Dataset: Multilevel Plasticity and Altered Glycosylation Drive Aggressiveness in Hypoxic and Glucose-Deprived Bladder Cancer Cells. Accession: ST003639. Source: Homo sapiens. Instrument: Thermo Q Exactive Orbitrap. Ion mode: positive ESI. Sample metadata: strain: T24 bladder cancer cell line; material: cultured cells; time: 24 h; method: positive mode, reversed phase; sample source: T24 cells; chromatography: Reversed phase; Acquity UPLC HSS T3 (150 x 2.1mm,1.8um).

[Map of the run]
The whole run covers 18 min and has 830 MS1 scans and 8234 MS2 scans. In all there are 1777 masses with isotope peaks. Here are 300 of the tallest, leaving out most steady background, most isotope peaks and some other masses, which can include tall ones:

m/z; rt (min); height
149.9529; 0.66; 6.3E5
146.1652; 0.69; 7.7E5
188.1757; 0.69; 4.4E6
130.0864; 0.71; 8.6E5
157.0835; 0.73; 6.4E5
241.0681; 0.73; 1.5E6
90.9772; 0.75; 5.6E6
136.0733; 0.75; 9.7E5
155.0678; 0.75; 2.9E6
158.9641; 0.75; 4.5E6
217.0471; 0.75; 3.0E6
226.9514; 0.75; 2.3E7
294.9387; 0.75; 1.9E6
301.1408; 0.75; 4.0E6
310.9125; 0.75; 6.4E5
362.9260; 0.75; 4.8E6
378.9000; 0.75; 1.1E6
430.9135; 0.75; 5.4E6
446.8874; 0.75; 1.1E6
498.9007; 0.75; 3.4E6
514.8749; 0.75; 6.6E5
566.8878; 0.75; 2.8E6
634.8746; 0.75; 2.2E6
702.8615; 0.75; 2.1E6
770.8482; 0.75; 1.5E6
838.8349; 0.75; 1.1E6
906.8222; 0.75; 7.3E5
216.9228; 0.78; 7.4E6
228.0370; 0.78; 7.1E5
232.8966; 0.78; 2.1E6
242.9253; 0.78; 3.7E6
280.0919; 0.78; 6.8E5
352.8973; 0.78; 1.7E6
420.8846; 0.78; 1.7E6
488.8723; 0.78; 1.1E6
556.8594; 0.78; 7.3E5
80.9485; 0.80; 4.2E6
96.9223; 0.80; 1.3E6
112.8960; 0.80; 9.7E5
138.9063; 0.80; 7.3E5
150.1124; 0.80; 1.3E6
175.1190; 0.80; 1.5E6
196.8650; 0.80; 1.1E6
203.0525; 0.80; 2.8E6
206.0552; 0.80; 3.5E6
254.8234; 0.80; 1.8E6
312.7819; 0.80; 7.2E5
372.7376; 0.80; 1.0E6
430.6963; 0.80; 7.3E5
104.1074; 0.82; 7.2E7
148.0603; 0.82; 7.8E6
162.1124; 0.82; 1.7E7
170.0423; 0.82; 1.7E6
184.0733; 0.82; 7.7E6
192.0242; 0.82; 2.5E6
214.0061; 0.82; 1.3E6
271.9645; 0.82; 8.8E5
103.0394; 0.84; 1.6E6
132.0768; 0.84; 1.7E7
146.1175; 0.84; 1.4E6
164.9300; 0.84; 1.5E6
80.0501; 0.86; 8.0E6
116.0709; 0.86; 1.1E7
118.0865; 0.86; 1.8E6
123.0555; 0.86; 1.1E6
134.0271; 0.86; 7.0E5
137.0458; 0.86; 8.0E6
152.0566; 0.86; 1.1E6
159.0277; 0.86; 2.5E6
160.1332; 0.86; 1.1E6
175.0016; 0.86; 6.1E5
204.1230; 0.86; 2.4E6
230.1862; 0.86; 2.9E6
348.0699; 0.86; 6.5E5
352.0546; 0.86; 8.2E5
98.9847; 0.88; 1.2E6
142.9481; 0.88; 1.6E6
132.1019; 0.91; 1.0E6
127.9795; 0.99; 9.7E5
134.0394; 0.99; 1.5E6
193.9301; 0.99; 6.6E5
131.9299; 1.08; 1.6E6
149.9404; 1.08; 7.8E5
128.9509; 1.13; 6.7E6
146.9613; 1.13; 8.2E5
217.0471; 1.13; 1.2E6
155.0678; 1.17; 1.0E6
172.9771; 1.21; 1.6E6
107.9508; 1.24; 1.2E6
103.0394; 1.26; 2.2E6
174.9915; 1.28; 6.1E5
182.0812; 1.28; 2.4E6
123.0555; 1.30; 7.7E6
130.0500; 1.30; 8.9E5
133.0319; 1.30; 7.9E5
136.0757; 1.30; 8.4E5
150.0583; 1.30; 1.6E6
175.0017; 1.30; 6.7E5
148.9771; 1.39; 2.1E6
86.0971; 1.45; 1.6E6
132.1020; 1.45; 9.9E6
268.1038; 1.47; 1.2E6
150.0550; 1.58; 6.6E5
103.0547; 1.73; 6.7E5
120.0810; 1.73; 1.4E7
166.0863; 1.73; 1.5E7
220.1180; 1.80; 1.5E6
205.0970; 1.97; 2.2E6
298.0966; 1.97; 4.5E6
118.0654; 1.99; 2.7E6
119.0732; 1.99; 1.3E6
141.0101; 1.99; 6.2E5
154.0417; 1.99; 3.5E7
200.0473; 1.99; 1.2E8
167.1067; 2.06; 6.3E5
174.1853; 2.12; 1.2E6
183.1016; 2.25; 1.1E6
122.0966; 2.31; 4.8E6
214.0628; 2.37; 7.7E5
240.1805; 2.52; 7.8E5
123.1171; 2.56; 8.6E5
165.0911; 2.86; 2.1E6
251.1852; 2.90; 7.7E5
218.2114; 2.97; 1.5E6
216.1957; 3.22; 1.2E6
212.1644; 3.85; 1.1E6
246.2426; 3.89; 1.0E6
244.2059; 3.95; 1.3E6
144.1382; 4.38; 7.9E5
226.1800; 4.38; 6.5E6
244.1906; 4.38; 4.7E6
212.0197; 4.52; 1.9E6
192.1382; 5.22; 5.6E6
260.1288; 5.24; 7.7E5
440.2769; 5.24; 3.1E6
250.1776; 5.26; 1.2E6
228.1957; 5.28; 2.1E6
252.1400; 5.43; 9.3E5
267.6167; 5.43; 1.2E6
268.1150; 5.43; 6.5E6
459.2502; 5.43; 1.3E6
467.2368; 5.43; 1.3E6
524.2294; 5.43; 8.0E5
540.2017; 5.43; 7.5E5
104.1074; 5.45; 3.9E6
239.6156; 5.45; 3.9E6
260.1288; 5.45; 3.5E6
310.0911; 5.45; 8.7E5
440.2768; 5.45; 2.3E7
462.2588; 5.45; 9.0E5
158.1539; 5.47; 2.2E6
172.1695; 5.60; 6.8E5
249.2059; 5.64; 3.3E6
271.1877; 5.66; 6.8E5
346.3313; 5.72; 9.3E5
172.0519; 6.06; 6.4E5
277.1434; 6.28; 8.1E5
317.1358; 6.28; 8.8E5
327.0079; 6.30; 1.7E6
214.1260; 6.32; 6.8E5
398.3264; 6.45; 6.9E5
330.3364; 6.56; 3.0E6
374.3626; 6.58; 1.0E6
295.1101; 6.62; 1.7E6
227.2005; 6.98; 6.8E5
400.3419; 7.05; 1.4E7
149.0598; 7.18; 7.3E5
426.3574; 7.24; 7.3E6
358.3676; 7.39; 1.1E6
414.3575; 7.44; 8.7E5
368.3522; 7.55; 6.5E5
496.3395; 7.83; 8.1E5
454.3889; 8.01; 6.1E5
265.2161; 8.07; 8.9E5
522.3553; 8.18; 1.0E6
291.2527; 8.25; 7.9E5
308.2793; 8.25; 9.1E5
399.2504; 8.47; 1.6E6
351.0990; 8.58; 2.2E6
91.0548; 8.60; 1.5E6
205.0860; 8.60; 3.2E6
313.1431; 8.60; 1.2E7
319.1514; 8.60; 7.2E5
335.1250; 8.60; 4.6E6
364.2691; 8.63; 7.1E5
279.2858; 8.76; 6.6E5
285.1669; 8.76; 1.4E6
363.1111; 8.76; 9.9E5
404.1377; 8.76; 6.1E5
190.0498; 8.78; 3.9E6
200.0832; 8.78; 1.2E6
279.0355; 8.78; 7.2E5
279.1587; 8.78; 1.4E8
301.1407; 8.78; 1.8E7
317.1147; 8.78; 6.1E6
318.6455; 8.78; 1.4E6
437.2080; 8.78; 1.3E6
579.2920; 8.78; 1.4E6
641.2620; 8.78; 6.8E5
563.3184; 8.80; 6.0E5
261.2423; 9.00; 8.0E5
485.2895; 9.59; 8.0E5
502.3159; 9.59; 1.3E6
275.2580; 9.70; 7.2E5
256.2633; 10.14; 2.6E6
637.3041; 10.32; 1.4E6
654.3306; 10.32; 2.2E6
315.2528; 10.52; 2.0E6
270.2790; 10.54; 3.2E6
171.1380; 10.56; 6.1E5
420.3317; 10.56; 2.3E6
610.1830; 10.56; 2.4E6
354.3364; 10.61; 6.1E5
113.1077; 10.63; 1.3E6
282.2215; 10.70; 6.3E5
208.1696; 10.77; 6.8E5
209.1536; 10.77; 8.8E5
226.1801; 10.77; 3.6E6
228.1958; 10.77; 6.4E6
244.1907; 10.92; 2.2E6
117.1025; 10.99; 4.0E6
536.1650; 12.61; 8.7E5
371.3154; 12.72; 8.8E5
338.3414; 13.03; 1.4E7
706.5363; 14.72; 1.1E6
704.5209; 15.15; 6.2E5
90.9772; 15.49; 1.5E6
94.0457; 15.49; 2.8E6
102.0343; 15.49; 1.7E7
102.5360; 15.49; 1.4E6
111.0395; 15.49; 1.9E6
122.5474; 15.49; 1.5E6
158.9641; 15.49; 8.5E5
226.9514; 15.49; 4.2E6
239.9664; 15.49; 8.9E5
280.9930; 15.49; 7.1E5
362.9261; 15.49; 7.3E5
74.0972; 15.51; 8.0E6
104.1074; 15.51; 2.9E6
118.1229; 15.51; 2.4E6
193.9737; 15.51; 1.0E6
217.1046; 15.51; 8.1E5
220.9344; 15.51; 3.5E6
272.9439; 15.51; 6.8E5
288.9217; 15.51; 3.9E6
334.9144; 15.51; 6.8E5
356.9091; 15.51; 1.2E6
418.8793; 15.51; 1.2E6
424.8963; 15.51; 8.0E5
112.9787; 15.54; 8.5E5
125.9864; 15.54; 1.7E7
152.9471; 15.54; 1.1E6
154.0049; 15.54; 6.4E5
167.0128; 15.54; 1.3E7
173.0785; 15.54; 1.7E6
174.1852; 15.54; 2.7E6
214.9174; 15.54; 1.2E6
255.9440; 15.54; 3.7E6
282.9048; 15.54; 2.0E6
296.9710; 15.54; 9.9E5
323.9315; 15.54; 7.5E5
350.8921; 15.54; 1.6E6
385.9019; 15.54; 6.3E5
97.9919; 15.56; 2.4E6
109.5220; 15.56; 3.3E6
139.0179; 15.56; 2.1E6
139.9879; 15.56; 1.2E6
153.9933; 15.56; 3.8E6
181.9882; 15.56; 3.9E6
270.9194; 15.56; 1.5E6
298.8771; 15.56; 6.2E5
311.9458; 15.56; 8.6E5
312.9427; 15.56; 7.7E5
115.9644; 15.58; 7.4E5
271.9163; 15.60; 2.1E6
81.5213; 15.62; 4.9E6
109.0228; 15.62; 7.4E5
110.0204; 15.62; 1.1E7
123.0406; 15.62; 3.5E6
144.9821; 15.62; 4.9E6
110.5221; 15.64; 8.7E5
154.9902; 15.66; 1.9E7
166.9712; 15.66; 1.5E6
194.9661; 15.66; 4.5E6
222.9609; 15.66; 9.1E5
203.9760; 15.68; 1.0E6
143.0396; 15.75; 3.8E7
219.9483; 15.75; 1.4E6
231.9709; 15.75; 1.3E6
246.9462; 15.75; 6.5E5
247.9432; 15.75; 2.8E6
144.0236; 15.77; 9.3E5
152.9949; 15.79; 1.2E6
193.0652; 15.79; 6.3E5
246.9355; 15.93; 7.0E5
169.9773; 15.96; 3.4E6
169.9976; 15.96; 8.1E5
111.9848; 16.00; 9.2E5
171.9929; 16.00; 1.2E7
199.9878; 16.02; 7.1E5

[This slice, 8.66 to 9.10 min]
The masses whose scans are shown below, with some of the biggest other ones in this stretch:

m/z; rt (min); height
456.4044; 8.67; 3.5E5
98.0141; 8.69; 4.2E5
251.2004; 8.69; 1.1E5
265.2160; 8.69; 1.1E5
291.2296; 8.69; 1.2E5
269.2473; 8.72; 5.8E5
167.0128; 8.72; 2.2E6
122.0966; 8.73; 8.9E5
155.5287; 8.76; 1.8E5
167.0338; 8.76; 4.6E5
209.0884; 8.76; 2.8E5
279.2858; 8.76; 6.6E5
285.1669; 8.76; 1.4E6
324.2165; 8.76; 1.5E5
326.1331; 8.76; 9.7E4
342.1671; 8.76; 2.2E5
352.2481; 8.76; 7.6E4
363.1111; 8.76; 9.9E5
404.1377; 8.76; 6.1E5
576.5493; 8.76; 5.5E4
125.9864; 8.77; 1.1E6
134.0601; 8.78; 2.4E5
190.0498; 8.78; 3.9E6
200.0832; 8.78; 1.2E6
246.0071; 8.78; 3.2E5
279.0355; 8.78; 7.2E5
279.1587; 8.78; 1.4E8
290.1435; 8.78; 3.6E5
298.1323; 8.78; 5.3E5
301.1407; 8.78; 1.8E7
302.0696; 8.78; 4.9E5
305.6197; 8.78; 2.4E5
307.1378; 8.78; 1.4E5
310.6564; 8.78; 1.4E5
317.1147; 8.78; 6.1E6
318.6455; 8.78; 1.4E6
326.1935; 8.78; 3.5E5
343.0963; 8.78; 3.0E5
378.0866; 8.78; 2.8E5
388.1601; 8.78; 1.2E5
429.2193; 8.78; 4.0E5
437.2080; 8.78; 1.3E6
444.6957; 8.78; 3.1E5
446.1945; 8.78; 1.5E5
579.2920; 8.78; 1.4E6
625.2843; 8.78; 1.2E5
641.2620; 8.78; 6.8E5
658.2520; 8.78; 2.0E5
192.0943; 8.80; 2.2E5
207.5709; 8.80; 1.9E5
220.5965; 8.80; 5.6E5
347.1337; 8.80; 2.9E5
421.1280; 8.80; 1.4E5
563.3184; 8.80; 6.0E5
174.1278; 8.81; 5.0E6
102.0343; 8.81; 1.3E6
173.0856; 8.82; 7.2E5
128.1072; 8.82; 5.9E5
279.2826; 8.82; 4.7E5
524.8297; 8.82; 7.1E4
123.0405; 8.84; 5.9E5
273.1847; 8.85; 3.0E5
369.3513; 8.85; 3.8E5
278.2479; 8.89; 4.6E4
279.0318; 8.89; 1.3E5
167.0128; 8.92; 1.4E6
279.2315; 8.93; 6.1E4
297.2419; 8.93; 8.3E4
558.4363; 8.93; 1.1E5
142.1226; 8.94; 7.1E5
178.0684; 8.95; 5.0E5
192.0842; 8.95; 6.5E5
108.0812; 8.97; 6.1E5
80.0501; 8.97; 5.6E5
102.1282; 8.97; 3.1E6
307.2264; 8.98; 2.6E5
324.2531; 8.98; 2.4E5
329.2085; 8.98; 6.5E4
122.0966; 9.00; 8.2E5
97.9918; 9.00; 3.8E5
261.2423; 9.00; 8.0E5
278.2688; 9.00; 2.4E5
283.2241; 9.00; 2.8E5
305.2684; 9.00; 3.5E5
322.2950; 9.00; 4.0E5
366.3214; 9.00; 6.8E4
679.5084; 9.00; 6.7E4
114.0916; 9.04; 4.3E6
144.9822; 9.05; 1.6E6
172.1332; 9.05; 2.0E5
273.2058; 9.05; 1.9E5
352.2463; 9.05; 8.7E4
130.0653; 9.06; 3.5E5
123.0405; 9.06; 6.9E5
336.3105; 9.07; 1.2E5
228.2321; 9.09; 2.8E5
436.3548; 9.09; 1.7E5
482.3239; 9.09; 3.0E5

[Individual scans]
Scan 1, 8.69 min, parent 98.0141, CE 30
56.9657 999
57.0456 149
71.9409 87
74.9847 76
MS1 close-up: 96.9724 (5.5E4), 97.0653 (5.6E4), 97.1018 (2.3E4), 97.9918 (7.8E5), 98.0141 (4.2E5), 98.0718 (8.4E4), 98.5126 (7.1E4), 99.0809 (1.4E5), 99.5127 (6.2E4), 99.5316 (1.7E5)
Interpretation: Reads as inorganic or metal-containing ion. (p = 0.80) The spectrum may be mixed.

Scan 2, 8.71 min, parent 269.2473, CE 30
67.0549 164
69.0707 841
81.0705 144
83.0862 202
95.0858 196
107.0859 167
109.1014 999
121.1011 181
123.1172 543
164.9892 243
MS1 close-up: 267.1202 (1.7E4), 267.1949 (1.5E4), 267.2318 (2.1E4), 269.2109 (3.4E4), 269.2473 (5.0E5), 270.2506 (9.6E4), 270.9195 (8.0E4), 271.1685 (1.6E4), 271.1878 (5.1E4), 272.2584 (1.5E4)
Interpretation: Ion formula C17H33O2+; adduct and structure open. (p = 1.00).
Annotated peaks:
- 123.1172 = C9H15+ (loss of C8H18O2)
- 121.1011 = C9H13+
- 109.1014 = C8H13+ (loss of C9H20O2)
- 107.0859 = C8H11+
- 95.0858 = C7H11+ (loss of C10H22O2)
- 83.0862 = C6H11+ (loss of C11H22O2)
- 81.0705 = C6H9+ (loss of C11H24O2)
- 69.0707 = C5H9+
- 67.0549 = C5H7+

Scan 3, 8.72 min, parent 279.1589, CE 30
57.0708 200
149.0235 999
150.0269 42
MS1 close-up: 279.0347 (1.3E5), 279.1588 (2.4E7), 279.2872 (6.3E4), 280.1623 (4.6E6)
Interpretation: [M+H]+ of C16H22O4; a weak lead is Dibutyl phthalate, CCCCOC(=O)c1ccccc1C(=O)OCCCC or something close to it. (p = 0.55). Class: Benzene and substituted derivatives.
Annotated peaks:
- 149.0235 = C8H5O3+ (loss of C8H18O)
- 57.0708 = C4H9+

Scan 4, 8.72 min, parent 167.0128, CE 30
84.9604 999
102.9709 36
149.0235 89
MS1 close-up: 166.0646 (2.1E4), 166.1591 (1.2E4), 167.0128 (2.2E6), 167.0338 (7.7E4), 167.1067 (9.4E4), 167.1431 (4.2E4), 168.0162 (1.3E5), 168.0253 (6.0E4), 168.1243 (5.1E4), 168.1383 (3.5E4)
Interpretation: Reads as inorganic or metal-containing ion. (p = 0.80)

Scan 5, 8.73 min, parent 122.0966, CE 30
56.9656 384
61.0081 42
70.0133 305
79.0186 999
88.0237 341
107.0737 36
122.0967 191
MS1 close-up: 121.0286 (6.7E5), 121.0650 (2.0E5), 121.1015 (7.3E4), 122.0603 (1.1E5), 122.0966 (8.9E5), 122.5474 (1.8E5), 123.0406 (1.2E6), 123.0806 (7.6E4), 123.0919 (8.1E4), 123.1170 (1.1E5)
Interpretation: Ion formula probably C8H12N+. This spectrum alone may not be enough to confirm it. Some main peaks are unassigned, so the spectrum may be mixed.

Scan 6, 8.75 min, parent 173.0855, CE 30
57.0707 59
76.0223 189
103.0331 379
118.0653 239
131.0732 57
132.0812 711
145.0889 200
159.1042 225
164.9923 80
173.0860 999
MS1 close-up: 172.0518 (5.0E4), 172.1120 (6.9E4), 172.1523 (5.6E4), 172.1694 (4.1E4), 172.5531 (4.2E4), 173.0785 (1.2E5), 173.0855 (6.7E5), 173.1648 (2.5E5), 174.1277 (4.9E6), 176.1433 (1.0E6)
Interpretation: Ion formula probably C6H13N4S+.

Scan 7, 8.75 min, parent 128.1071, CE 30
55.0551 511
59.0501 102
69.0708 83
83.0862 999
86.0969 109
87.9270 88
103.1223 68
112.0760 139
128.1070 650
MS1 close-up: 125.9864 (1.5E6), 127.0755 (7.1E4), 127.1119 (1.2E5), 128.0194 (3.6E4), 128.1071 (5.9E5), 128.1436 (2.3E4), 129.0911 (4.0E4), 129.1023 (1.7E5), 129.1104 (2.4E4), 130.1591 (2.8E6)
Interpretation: [M+H]+ of C7H13NO; best candidate, uncertain: N-Cyclohexylformamide, O=CNC1CCCCC1. (p = 0.54).
Annotated peaks:
- 128.1070 = precursor
- 112.0760 = C6H10NO+ (loss of CH4)
- 86.0969 = C5H12N+ (loss of C2H2O)
- 83.0862 = C6H11+ (loss of CH3NO)
- 69.0708 = C5H9+ (loss of C2H5NO)
- 59.0501 = C3H7O+ (loss of C4H7N)
- 55.0551 = C4H7+ (loss of C3H7NO)
Chance of each structure for C7H13NO [M+H]+:
- N-Cyclohexylformamide, O=CNC1CCCCC1 0.54
- Cyclohexanecarboxamide, NC(=O)C1CCCCC1 0.04
- none of these 0.42

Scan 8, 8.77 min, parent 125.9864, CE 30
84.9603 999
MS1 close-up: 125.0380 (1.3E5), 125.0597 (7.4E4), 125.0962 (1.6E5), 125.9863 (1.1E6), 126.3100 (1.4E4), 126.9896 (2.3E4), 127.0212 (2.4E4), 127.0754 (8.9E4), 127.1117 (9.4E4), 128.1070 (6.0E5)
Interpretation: Reads as inorganic or metal-containing ion. (p = 0.65)

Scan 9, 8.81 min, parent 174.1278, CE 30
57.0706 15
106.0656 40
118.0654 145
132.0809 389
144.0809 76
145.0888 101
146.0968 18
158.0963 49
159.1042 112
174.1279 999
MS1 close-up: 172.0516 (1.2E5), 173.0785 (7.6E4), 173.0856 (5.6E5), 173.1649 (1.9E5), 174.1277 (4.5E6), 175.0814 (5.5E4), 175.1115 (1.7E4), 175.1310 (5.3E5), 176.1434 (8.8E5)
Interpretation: Likely 2,2,4-Trimethyl-1,2-dihydroquinoline, CC1=CC(C)(C)Nc2ccccc21 (C12H15N, [M+H]+). (p = 0.88).
Annotated peaks:
- 174.1279 = precursor
- 159.1042 = C11H13N+•
- 158.0963 = C11H12N+ (loss of CH4)
- 146.0968 = C10H12N+ (loss of C2H4)
- 145.0888 = C10H11N+•
- 144.0809 = C10H10N+ (loss of C2H6)
- 132.0809 = C9H10N+ (loss of C3H6)
- 118.0654 = C8H8N+ (loss of C4H8)
- 106.0656 = C7H8N+ (loss of C5H8)
Chance of each structure for C12H15N [M+H]+:
- 2,2,4-Trimethyl-1,2-dihydroquinoline, CC1=CC(C)(C)Nc2ccccc21 0.88
- none of these 0.12

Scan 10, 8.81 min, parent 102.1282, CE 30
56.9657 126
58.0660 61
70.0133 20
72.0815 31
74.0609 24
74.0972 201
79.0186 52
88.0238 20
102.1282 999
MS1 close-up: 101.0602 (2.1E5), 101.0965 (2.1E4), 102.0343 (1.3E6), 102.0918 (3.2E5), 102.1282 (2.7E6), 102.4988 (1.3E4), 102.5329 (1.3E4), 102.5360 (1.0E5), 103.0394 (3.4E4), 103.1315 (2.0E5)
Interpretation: Ion C6H16N+, likely [M+H]+ of C6H15N; structure open. (p = 0.82). Class: Organonitrogen compounds.
Annotated peaks:
- 102.1282 = precursor
- 74.0972 = C4H12N+ (loss of C2H4)
- 72.0815 = C4H10N+ (loss of C2H6)
- 58.0660 = C3H8N+ (loss of C3H8)
Chance of each structure for C6H15N [M+H]+:
- Triethylamine, CCN(CC)CC 0.56
- none of these 0.44

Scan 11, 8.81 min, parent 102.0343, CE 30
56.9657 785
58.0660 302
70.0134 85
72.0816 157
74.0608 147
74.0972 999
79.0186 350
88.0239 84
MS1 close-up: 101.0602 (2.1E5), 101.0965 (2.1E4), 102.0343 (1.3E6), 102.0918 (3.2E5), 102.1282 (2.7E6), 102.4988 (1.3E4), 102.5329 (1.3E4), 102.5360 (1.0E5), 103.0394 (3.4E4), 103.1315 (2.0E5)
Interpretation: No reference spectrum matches. Formula: undetermined. The spectrum may be mixed.

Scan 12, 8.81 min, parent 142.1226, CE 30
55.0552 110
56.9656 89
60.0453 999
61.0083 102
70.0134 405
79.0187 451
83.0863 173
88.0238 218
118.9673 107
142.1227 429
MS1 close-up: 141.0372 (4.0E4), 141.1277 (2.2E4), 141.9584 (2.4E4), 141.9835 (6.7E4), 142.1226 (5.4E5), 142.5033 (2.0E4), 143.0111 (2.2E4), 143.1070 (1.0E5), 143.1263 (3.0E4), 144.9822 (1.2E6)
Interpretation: [M+H]+ of C8H15NO; best candidate, uncertain: N-Cyclohexylacetamide, CC(=O)NC1CCCCC1.

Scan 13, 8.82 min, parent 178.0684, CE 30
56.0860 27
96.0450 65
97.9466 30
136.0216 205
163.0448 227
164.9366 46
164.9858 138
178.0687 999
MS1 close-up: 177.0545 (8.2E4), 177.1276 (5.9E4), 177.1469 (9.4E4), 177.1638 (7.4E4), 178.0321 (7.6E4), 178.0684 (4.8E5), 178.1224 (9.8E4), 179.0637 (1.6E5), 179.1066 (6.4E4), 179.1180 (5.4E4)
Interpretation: Ion formula C10H12NS+; adduct and structure open. This scan alone may not settle the call. (p = 0.97).
Annotated peaks:
- 178.0687 = precursor
- 163.0448 = C9H9NS+•
- 136.0216 = C7H6NS+ (loss of C3H6)

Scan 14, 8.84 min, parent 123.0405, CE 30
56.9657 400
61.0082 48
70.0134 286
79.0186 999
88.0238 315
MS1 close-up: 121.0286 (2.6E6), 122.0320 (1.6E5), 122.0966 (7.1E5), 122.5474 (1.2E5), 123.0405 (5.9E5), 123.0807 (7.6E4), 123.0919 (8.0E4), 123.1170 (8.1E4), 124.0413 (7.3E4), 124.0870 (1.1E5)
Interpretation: Reads as magnesium adduct ion (MgC4H7N2O+). (p = 0.75)

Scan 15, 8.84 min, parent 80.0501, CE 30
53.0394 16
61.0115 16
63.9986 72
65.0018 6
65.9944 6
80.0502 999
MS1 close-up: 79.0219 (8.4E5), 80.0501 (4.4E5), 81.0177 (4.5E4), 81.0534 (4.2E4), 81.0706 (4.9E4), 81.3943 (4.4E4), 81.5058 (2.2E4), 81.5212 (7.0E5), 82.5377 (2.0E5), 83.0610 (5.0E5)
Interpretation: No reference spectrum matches. Formula: undetermined. Losses from the precursor: HCN to 53.0394. Small ions: 53.0394 C4H5+.

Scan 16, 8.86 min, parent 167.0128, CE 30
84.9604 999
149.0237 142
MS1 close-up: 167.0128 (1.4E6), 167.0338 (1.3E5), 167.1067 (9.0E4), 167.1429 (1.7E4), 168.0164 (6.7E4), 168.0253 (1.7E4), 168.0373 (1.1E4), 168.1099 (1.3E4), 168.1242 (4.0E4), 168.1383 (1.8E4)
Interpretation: Reads as inorganic or metal-containing ion. (p = 0.80)

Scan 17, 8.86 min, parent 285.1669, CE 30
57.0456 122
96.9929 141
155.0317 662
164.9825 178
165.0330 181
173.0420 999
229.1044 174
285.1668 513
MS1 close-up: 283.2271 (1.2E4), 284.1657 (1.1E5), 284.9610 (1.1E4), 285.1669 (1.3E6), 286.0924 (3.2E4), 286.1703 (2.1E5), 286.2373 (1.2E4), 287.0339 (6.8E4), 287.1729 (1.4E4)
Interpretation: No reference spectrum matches. Formula: undetermined. Losses from the precursor: C4H8 to 229.1044. Small ions: 57.0456 C2H5N2+.

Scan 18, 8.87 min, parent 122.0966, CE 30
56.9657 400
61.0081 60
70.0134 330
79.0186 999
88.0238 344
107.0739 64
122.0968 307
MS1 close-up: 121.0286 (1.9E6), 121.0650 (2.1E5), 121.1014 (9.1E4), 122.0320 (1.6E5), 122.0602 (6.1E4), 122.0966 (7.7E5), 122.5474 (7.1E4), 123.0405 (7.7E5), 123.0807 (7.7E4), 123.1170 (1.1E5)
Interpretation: Ion formula probably C8H12N+. This spectrum alone may not be enough to confirm it. Some main peaks are unassigned, so the spectrum may be mixed.

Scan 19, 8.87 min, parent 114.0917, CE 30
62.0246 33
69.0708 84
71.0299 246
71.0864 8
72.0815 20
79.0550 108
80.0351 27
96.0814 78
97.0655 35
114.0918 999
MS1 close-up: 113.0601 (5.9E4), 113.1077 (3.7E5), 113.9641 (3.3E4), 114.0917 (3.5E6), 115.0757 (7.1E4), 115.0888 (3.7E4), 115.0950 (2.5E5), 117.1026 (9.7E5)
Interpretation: Ion formula C6H12NO+; adduct and structure open.

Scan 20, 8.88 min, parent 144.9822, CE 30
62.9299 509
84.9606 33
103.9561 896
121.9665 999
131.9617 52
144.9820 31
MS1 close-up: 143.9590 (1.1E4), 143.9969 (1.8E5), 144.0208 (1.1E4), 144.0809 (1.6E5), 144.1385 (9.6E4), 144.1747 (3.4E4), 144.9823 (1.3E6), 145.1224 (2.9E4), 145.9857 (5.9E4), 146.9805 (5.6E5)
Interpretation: Reads as inorganic or metal-containing ion. (p = 0.80)

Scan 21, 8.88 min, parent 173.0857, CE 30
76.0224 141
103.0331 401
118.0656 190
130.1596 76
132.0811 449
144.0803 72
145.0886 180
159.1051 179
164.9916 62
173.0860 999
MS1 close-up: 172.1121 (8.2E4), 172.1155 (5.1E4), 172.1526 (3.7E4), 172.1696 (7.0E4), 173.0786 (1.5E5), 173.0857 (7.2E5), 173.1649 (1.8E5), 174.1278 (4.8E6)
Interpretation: Ion formula probably C6H13N4S+.

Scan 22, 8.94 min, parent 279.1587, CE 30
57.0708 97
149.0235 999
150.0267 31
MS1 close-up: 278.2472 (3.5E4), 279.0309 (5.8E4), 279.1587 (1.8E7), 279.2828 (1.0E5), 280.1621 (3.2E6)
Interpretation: [M+H]+ of C16H22O4; a weak lead is Dibutyl phthalate, CCCCOC(=O)c1ccccc1C(=O)OCCCC or something close to it. (p = 0.68).
Annotated peaks:
- 149.0235 = C8H5O3+ (loss of C8H18O)
- 57.0708 = C4H9+

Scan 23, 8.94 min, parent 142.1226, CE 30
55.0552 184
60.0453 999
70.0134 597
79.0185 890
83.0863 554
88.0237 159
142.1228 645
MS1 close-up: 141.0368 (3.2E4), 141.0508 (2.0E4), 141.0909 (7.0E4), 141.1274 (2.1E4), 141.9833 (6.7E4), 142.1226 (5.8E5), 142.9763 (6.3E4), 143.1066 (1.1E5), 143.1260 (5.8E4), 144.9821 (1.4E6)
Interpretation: [M+H]+ of C8H15NO; best candidate, uncertain: N-Cyclohexylacetamide, CC(=O)NC1CCCCC1. (p = 0.63).
Annotated peaks:
- 142.1228 = precursor
- 83.0863 = C6H11+ (loss of C2H5NO)
- 60.0453 = C2H6NO+ (loss of C6H10)
- 55.0552 = C4H7+ (loss of C4H9NO)
Chance of each structure for C8H15NO [M+H]+:
- N-Cyclohexylacetamide, CC(=O)NC1CCCCC1 0.63
- none of these 0.37

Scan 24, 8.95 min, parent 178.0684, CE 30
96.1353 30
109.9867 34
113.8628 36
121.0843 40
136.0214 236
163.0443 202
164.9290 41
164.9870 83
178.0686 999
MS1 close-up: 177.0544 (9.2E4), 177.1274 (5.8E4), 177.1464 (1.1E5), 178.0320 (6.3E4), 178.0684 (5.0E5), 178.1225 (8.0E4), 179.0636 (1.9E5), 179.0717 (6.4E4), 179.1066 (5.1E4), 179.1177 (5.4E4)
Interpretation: Ion formula C10H12NS+; adduct and structure open. This scan alone may not settle the call.

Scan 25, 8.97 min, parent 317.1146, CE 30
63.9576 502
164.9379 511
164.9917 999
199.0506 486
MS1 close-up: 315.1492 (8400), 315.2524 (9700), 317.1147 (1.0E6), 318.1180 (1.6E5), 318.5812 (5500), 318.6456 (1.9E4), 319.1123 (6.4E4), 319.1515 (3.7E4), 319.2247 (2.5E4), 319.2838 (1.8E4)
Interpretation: This mass peaks at the same time as that of scan 3, and together they fit one molecule, C16H22O4, as [M+H]+ there and [M+K]+ here. The ion is then C16H22KO4+.

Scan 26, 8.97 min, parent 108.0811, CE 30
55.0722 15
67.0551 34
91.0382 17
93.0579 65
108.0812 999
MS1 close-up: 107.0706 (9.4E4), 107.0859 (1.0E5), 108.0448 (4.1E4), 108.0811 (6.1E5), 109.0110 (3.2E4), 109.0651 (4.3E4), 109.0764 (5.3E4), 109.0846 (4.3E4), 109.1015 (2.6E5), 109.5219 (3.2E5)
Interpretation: Ion formula C7H10N+; adduct and structure open. This scan alone may not settle the call. (p = 0.98).
Annotated peaks:
- 108.0812 = precursor
- 93.0579 = C6H7N+•
- 67.0551 = C5H7+ (loss of C2H3N)

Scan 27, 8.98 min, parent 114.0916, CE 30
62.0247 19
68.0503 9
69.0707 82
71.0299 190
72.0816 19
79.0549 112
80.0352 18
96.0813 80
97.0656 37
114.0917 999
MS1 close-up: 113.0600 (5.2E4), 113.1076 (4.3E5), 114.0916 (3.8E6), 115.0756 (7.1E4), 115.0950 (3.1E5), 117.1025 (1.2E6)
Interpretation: Ion formula C6H12NO+; adduct and structure open. (p = 1.00).
Annotated peaks:
- 114.0917 = precursor
- 97.0656 = C6H9O+ (loss of NH3)
- 96.0813 = C6H10N+ (loss of H2O)
- 79.0549 = C6H7+ (loss of H2O + NH3)
- 72.0816 = C4H10N+ (loss of C2H2O)
- 69.0707 = C5H9+ (loss of CH3NO)
- 68.0503 = C4H6N+ (loss of C2H6O)

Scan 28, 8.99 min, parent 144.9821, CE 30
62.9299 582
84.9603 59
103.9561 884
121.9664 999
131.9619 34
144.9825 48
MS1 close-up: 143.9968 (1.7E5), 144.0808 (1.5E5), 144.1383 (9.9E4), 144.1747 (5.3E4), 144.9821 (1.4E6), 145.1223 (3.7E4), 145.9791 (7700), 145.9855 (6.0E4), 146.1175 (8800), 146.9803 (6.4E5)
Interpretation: Reads as inorganic or metal-containing ion. (p = 0.80)

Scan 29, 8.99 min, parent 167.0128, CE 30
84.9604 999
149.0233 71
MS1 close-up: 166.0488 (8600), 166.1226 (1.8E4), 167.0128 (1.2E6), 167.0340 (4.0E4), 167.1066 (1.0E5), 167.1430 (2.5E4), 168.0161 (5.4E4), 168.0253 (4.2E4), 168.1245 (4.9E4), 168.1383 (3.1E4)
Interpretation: Reads as inorganic or metal-containing ion. (p = 0.80)

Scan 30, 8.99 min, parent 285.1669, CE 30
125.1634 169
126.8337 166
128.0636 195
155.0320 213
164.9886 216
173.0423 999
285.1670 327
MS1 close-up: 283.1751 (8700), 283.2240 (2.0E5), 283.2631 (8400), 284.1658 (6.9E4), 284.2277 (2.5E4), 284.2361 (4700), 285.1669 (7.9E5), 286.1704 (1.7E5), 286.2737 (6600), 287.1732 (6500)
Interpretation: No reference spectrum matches. Formula candidates: C19H25S+, score 0.12.

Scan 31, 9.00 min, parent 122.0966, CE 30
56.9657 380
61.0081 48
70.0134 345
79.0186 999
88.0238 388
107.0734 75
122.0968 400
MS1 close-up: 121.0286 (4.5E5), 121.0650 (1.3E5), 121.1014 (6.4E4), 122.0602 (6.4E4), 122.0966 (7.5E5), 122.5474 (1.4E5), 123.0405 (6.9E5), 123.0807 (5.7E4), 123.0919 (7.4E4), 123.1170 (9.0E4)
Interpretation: Ion formula C8H12N+; adduct and structure open. This scan alone may not settle the call. Some main peaks are unassigned, so the spectrum may be mixed.

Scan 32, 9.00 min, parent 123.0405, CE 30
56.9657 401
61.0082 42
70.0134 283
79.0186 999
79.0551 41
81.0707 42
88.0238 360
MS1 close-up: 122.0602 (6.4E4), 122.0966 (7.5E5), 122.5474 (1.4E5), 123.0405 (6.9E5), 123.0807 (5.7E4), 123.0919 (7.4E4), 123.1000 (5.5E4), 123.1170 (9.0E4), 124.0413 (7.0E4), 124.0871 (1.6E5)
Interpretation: Reads as magnesium adduct ion (MgC4H7N2O+). (p = 0.75)

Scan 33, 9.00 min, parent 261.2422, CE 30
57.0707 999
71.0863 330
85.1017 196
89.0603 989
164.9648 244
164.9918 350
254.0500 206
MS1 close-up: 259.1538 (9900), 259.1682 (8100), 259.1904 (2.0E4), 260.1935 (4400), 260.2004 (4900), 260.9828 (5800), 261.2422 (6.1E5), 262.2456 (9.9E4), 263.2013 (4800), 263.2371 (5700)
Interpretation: [M+H]+ of C15H32O3; a weak lead is 2-(2-undecoxyethoxy)ethanol, CCCCCCCCCCCOCCOCCO or something close to it. (p = 0.69). Class: Organooxygen compounds.
Annotated peaks:
- 85.1017 = C6H13+ (loss of C9H20O3)
- 71.0863 = C5H11+ (loss of C10H22O3)
- 57.0707 = C4H9+

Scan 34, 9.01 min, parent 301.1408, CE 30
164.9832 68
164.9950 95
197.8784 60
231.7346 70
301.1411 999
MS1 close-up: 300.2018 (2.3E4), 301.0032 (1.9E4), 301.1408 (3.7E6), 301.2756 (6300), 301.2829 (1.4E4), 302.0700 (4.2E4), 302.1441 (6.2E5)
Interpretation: This mass peaks at the same time as that of scan 3, and together they fit one molecule, C16H22O4, as [M+H]+ there and [M+Na]+ here. So this ion is probably C16H22NaO4+.

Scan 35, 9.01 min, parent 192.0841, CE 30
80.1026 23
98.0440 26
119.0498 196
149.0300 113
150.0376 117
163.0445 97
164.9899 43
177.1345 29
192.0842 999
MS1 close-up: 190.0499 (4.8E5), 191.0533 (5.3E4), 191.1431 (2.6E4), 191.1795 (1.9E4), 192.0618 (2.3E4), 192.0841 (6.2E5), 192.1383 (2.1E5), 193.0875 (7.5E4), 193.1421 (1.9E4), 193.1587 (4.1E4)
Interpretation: Ion formula C11H14NS+; adduct and structure open. This scan alone may not settle the call.

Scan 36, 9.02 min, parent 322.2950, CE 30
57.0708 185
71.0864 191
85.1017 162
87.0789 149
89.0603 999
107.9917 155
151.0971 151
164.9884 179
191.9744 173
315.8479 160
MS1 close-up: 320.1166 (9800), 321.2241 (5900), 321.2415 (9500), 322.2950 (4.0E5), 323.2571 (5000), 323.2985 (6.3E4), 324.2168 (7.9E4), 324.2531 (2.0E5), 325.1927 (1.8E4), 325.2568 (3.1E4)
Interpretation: Ion C17H40NO4+, likely [M+NH4]+ of C17H36O4; structure open. (p = 0.77).
Annotated peaks:
- 151.0971 = C6H15O4+ (loss of C11H25N)
- 85.1017 = C6H13+
- 71.0864 = C5H11+
- 57.0708 = C4H9+
Chance of each structure for C17H36O4 [M+NH4]+:
- 2-[2-(2-undecoxyethoxy)ethoxy]ethanol, CCCCCCCCCCCOCCOCCOCCO 0.43
- 1-[2-[2-(2-propoxyethoxy)ethoxy]ethoxy]octane, CCCCCCCCOCCOCCOCCOCCC 0.05
- none of these 0.52

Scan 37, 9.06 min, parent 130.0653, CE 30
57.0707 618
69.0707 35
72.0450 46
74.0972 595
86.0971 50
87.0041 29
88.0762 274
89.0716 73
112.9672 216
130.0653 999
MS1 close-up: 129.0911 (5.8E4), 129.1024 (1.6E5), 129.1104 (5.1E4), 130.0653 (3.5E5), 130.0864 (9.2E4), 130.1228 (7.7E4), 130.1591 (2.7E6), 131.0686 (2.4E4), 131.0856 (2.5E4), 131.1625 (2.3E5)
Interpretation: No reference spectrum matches. Formula: undetermined. Small ions: 57.0707 C4H9+. The spectrum may be mixed.

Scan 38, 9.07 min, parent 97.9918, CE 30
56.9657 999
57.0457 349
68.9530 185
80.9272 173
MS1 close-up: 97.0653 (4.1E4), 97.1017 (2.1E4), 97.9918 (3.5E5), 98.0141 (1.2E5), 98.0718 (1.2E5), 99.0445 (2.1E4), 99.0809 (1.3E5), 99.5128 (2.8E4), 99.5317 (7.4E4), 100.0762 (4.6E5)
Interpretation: Reads as inorganic or metal-containing ion. (p = 0.65)

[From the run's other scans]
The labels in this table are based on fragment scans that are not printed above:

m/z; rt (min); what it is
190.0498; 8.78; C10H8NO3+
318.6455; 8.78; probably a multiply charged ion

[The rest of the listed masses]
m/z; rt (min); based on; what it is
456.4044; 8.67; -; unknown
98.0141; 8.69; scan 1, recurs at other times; probably an inorganic or metal-containing ion (perhaps background, or a peak's tail)
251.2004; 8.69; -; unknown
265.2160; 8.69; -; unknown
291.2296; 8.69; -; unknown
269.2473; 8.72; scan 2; C17H33O2+
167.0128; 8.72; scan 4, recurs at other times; probably an inorganic or metal-containing ion (perhaps background, or a peak's tail)
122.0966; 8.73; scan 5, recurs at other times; tentatively C8H12N+ (the spectrum may be mixed) (perhaps background, or a peak's tail)
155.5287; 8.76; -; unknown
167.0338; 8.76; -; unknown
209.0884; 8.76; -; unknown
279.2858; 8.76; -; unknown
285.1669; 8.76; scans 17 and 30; unknown
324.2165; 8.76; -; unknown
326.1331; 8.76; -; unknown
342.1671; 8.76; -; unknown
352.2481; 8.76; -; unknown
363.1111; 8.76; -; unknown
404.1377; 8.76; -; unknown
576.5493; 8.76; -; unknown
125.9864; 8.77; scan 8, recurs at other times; probably an inorganic or metal-containing ion (perhaps background, or a peak's tail)
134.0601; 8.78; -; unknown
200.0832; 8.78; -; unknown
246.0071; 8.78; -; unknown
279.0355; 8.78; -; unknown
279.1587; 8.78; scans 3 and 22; tentatively Dibutyl phthalate or an isomer, C16H22O4 [M+H]+, usually a lab contaminant
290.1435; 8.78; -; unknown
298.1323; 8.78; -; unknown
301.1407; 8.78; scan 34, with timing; probably [M+Na]+ of the molecule that gives 279.1587 (tentatively Dibutyl phthalate or an isomer), usually a lab contaminant
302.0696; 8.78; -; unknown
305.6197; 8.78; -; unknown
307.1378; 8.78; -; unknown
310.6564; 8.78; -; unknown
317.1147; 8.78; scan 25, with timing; probably [M+K]+ of the molecule that gives 279.1587 (tentatively Dibutyl phthalate or an isomer), usually a lab contaminant
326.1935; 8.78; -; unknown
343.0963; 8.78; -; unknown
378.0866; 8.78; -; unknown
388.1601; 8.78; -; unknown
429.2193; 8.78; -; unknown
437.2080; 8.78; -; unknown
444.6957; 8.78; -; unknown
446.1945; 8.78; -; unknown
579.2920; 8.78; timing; probably [2M+Na]+ of the molecule that gives 279.1587 (tentatively Dibutyl phthalate or an isomer), usually a lab contaminant
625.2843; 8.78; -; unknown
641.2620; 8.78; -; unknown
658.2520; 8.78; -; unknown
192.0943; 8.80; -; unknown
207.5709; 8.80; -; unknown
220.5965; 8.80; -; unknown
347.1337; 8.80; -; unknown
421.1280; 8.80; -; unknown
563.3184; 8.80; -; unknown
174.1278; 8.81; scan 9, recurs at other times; likely 2,2,4-Trimethyl-1,2-dihydroquinoline, C12H15N [M+H]+, usually a lab contaminant (perhaps background, or a peak's tail)
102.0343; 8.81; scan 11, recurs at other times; unknown (perhaps background, or a peak's tail)
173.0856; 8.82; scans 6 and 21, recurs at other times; tentatively C6H13N4S+ (perhaps background, or a peak's tail)
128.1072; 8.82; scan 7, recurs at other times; tentatively N-Cyclohexylformamide, C7H13NO [M+H]+ (perhaps background, or a peak's tail)
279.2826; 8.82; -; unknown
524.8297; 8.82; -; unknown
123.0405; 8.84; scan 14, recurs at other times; probably a magnesium adduct ion (perhaps background, or a peak's tail)
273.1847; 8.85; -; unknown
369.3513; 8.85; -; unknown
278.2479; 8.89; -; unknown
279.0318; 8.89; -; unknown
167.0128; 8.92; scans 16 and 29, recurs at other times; probably an inorganic or metal-containing ion (perhaps background, or a peak's tail)
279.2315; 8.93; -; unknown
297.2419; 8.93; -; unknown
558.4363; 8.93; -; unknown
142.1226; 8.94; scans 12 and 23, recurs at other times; tentatively N-Cyclohexylacetamide, C8H15NO [M+H]+, usually a lab contaminant (perhaps background, or a peak's tail)
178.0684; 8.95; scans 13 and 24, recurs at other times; probably C10H12NS+ (perhaps background, or a peak's tail)
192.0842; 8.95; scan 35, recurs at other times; probably C11H14NS+ (perhaps background, or a peak's tail)
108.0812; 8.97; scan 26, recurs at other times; probably C7H10N+ (perhaps background, or a peak's tail)
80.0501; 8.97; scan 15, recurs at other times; unknown (perhaps background, or a peak's tail)
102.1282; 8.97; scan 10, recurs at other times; probably C6H15N [M+H]+ (perhaps background, or a peak's tail)
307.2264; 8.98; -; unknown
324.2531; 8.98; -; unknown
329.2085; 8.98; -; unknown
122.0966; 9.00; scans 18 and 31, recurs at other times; tentatively C8H12N+ (the spectrum may be mixed) (perhaps background, or a peak's tail)
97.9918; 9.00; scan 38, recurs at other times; probably an inorganic or metal-containing ion (perhaps background, or a peak's tail)
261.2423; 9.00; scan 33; tentatively 2-(2-undecoxyethoxy)ethanol or an isomer, C15H32O3 [M+H]+, usually a lab contaminant
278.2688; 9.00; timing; probably [M+NH4]+ of the molecule that gives 261.2423 (tentatively 2-(2-undecoxyethoxy)ethanol or an isomer), usually a lab contaminant
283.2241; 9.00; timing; probably [M+Na]+ of the molecule that gives 261.2423 (tentatively 2-(2-undecoxyethoxy)ethanol or an isomer), usually a lab contaminant
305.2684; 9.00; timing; probably [M+H]+ of the molecule that gives 322.2950 (C17H36O4)
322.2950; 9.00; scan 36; probably C17H36O4 [M+NH4]+
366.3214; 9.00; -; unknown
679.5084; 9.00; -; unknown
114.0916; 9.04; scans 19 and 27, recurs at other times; probably C6H12NO+ (perhaps background, or a peak's tail)
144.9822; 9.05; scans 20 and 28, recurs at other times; probably an inorganic or metal-containing ion (perhaps background, or a peak's tail)
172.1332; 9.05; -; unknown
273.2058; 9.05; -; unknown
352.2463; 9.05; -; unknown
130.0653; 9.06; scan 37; unknown
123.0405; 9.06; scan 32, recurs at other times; probably a magnesium adduct ion (perhaps background, or a peak's tail)
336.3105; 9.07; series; likely a PEG-type polymer or detergent, one of a series 44.026 Da apart in neutral mass
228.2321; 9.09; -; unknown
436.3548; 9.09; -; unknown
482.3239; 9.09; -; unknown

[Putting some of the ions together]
- At 8.78 min, 4 masses probably come from one molecule, tentatively Dibutyl phthalate or an isomer (C16H22O4), usually a lab contaminant: 279.1587 [M+H]+, 301.1407 [M+Na]+, 317.1147 [M+K]+ and 579.2920 [2M+Na]+.
- At 9.00 min, 3 masses probably come from one molecule, tentatively 2-(2-undecoxyethoxy)ethanol or an isomer (C15H32O3), usually a lab contaminant: 261.2423 [M+H]+, 283.2241 [M+Na]+ and 278.2688 [M+NH4]+.
- At 9.00 min, 2 masses probably come from one molecule, C17H36O4: 322.2950 [M+NH4]+ and 305.2684 [M+H]+.